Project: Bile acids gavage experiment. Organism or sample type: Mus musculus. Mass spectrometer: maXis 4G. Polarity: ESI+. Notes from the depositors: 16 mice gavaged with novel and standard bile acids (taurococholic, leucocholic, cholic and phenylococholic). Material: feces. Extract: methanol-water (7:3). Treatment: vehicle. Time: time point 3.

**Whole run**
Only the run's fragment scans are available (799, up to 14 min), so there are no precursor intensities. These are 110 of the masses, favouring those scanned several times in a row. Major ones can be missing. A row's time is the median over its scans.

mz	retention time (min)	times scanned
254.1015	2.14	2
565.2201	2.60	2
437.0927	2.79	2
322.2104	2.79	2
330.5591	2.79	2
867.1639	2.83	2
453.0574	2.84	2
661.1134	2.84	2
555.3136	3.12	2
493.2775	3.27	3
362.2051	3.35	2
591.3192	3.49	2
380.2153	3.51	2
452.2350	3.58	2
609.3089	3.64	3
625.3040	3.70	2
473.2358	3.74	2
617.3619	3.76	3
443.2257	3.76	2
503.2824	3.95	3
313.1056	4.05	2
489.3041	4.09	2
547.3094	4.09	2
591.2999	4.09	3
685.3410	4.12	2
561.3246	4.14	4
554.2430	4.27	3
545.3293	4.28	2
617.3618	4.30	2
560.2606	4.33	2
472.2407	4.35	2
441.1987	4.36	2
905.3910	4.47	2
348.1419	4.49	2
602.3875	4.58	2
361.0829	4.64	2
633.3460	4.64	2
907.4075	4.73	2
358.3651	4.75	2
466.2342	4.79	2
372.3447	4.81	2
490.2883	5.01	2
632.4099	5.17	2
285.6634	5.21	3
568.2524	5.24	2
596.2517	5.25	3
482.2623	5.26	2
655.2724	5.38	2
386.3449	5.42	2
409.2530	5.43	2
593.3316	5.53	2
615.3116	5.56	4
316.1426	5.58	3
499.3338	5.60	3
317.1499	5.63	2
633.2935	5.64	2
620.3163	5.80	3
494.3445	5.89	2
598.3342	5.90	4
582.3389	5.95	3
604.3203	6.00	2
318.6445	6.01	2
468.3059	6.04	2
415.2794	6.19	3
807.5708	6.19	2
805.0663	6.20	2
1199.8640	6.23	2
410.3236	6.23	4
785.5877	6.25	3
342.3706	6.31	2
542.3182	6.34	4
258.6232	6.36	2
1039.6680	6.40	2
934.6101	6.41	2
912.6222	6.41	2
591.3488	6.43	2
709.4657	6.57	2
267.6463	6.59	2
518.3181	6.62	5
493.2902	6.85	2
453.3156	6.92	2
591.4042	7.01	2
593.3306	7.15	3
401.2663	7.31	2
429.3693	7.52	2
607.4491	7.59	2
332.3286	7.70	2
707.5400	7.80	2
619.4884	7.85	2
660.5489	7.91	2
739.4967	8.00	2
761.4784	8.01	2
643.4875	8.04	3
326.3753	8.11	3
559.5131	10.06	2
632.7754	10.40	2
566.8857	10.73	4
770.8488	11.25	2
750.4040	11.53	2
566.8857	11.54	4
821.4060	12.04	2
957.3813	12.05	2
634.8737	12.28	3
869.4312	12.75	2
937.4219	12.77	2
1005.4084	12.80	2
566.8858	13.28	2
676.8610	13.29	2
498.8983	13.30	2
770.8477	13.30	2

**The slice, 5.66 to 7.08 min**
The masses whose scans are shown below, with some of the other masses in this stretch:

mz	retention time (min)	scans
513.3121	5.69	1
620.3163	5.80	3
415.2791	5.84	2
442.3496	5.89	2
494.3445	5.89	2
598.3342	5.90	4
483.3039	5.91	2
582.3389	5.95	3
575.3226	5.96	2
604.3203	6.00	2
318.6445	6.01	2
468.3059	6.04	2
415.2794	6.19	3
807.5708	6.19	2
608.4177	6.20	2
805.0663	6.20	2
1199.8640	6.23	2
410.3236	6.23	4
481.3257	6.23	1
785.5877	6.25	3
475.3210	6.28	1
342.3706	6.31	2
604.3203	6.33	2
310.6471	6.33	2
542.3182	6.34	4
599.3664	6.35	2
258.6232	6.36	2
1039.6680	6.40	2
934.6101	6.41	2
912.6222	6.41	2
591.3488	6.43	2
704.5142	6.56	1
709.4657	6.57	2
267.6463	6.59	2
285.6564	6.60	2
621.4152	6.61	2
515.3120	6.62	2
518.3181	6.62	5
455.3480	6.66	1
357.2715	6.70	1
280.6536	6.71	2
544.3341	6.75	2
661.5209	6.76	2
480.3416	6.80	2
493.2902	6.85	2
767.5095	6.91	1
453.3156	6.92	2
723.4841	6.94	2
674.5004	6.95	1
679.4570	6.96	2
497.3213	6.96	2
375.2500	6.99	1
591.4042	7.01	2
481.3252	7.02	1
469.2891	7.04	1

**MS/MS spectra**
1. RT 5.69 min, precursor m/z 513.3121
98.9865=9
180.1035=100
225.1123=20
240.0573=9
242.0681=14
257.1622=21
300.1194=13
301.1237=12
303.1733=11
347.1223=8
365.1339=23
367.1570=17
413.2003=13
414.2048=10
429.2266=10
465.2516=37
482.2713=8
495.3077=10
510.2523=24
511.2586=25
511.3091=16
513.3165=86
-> Precursor loses H2O to 495.3077.

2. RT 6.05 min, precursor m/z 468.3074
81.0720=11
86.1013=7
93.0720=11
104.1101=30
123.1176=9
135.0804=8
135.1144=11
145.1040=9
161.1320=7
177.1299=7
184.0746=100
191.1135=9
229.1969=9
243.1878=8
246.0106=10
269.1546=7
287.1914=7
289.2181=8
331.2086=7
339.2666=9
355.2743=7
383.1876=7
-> Tentative composition C22H47NO7P+. Class: Glycerophospholipids.
Peak formulas, by exact mass:
339.2666 C17H40O4P+
289.2181 C19H29O2+
269.1546 C11H26O5P+
229.1969 C17H25+
184.0746 C5H15NO4P+
135.0804 C9H11O+
123.1176 C9H15+

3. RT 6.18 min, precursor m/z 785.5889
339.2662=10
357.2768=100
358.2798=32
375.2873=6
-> The ion is C48H81O8+. A better scan would help confirm this.

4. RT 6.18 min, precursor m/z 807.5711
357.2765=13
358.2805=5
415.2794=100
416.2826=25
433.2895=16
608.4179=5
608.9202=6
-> The ion is C48H80NaO8+. A better scan would help confirm this.

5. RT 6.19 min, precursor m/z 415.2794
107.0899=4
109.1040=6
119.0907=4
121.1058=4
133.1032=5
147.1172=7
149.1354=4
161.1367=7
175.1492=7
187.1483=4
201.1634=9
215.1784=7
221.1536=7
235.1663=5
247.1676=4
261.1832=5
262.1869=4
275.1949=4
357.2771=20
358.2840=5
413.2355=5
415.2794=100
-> Small ions: 147.1172 C11H15+. Tentative formulas, best first: C24H40NaO4+ 0.12.

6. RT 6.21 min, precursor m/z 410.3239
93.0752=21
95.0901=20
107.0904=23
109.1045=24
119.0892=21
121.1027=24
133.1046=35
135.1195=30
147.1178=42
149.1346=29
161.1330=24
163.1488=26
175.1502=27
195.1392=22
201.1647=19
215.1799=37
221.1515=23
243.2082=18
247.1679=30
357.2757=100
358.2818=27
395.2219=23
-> The ion is C24H44NO4+. A better scan would help confirm this.

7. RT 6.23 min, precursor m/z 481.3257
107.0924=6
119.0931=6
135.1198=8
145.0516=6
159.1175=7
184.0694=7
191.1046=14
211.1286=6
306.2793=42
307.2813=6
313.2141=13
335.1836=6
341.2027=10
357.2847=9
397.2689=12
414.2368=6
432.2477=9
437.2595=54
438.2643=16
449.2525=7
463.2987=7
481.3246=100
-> Small ions: 159.1175 C12H15+.

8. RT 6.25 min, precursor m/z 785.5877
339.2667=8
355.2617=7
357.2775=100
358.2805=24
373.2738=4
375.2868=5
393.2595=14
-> The ion is C48H81O8+. A better scan would help confirm this.

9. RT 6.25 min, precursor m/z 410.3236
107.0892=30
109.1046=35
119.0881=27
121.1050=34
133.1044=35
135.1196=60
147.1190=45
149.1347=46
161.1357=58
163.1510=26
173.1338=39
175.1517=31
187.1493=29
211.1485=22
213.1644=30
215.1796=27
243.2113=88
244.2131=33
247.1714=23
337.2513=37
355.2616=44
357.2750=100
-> The ion is C24H44NO4+. A better scan would help confirm this. Much of the strong signal is not assigned to this ion.

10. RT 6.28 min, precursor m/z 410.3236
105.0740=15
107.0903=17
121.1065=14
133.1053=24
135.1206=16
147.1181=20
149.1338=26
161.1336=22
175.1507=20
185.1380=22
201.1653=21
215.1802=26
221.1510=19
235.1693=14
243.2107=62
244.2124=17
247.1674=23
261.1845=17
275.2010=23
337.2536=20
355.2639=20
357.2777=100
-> The ion is C24H44NO4+. Much of the strong signal is not assigned to this ion.

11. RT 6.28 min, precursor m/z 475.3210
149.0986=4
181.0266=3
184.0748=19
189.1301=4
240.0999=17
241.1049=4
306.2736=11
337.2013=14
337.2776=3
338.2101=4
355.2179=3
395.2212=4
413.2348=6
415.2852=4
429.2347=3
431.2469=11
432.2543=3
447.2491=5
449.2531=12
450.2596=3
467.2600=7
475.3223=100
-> No confident match or formula.

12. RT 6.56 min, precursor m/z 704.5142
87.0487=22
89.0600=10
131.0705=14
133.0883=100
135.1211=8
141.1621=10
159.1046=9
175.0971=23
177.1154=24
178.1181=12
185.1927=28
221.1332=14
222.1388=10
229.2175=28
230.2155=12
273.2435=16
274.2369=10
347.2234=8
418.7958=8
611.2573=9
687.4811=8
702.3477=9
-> The ion is C34H74NO13+. A better scan would help confirm this.

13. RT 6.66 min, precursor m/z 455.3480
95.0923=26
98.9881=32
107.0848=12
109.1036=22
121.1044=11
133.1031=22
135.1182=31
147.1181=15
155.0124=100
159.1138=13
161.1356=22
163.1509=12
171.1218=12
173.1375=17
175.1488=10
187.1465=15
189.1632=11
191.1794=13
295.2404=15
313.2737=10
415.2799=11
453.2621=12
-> Small ions: 147.1181 C11H15+, 135.1182 C10H15+.

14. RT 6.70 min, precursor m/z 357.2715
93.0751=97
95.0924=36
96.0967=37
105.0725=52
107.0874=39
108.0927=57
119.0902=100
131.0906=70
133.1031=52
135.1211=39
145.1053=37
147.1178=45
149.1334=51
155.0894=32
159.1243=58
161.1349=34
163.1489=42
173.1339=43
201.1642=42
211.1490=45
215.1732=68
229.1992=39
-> Small ions: 149.1334 C11H17+, 147.1178 C11H15+.

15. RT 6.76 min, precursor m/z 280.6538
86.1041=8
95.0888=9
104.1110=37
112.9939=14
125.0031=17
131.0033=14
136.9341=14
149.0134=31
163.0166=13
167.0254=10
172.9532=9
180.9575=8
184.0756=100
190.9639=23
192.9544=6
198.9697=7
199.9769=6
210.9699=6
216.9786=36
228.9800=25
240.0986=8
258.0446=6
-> Likely inorganic or metal-containing ion. A better scan would help confirm this.

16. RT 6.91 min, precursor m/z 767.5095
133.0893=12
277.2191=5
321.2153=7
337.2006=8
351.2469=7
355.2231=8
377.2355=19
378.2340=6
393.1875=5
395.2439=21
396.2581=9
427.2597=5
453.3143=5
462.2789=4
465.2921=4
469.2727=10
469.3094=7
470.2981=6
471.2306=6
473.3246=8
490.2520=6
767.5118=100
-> Tentative composition C37H76NaO14+. This ion alone may not settle the call.

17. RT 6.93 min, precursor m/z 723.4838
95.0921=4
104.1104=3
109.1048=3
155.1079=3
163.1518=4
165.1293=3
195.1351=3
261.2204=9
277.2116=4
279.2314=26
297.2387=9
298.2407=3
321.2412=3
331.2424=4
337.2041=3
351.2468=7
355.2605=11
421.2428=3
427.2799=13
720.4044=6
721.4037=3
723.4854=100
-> Tentative composition C35H72NaO13+. This ion alone may not settle the call.

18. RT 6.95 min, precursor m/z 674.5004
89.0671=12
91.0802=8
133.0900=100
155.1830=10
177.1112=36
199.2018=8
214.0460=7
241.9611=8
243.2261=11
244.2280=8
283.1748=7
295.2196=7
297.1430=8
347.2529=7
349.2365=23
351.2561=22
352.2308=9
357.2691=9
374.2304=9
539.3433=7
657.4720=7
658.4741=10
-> Tentative composition C33H72NO12+.
Peak formulas, by exact mass:
658.4741 C32H68NO12+
352.2308 C23H30NO2+
351.2561 C21H35O4+
244.2280 C14H30NO2+

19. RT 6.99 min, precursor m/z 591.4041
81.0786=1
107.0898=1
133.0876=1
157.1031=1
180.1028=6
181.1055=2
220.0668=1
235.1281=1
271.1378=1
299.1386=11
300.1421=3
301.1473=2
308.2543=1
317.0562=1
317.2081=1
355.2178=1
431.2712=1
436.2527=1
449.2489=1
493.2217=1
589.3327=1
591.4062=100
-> Small ions: 157.1031 C12H13+, 133.0876 C6H13O3+.

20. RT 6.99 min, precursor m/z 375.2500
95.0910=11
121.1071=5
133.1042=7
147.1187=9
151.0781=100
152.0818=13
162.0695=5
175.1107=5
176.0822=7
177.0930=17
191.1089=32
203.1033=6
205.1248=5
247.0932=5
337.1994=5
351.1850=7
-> Tentative composition C23H35O4+. A better scan would help confirm this. Much of the strong signal is not assigned to this ion.

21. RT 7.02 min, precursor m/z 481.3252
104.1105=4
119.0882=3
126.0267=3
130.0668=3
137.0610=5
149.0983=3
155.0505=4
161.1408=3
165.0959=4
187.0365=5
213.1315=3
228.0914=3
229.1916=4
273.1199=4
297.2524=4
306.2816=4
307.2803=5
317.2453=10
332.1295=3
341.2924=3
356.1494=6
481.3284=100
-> Small ions: 161.1408 C6H17N4O+, 130.0668 C9H8N+. Often a marker: 130.0668 (indole methylene); isomers are possible.

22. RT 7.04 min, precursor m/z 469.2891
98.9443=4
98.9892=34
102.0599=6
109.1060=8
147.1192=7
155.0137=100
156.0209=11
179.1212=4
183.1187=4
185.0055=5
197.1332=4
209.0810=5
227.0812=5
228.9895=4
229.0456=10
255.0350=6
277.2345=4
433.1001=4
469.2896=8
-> Tentative composition C22H46O8P+.

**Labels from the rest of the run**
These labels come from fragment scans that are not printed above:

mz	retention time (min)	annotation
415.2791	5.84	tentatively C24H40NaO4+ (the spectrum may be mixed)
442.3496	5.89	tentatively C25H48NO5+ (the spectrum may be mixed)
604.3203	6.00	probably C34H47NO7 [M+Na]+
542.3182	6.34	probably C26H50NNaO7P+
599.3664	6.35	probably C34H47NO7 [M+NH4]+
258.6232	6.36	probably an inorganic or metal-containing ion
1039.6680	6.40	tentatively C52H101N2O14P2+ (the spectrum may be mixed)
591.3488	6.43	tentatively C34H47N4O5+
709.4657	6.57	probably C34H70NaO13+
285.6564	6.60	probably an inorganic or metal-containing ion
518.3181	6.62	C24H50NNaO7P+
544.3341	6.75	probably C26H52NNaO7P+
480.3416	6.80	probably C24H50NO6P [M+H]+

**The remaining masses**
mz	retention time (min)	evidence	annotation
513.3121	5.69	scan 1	not assigned
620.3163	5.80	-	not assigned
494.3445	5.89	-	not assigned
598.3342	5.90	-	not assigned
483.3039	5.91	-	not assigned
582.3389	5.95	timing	probably [M+H]+ of the molecule that gives 604.3203 (C34H47NO7)
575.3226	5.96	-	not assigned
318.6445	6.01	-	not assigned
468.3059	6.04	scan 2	tentatively C22H47NO7P+
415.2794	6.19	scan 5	not assigned
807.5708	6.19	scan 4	probably C48H80NaO8+
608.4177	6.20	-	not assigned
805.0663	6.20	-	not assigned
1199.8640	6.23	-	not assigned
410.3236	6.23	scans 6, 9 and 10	probably C24H44NO4+
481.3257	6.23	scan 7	not assigned
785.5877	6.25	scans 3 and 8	probably C48H81O8+
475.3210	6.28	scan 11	not assigned
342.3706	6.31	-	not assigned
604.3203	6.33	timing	probably [M+Na]+ of the molecule that gives 599.3664 (C34H47NO7)
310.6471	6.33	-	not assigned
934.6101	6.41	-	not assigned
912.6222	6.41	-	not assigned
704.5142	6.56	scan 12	probably C34H74NO13+
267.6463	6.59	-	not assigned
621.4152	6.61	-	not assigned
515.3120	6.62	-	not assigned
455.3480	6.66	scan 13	not assigned
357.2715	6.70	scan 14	not assigned
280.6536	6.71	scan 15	probably an inorganic or metal-containing ion
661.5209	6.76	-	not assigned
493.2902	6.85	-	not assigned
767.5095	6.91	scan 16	tentatively C37H76NaO14+, in a PEG-type series, so probably a contaminant
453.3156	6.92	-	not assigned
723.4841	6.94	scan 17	tentatively C35H72NaO13+, in a PEG-type series, so probably a contaminant
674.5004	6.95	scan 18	tentatively C33H72NO12+
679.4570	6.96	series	probably an ethoxylated polymer, in a series with steps of C2H4O
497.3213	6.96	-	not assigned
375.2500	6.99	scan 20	tentatively C23H35O4+ (the spectrum may be mixed)
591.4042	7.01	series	probably an ethoxylated polymer, in a series with steps of C2H4O
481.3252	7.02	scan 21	not assigned
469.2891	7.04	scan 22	tentatively C22H46O8P+

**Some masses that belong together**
- At 6.00 min, 2 masses probably come from one molecule, C34H47NO7: 604.3203 [M+Na]+ and 582.3389 [M+H]+.
- At 6.35 min, 2 masses probably come from one molecule, C34H47NO7: 599.3664 [M+NH4]+ and 604.3203 [M+Na]+.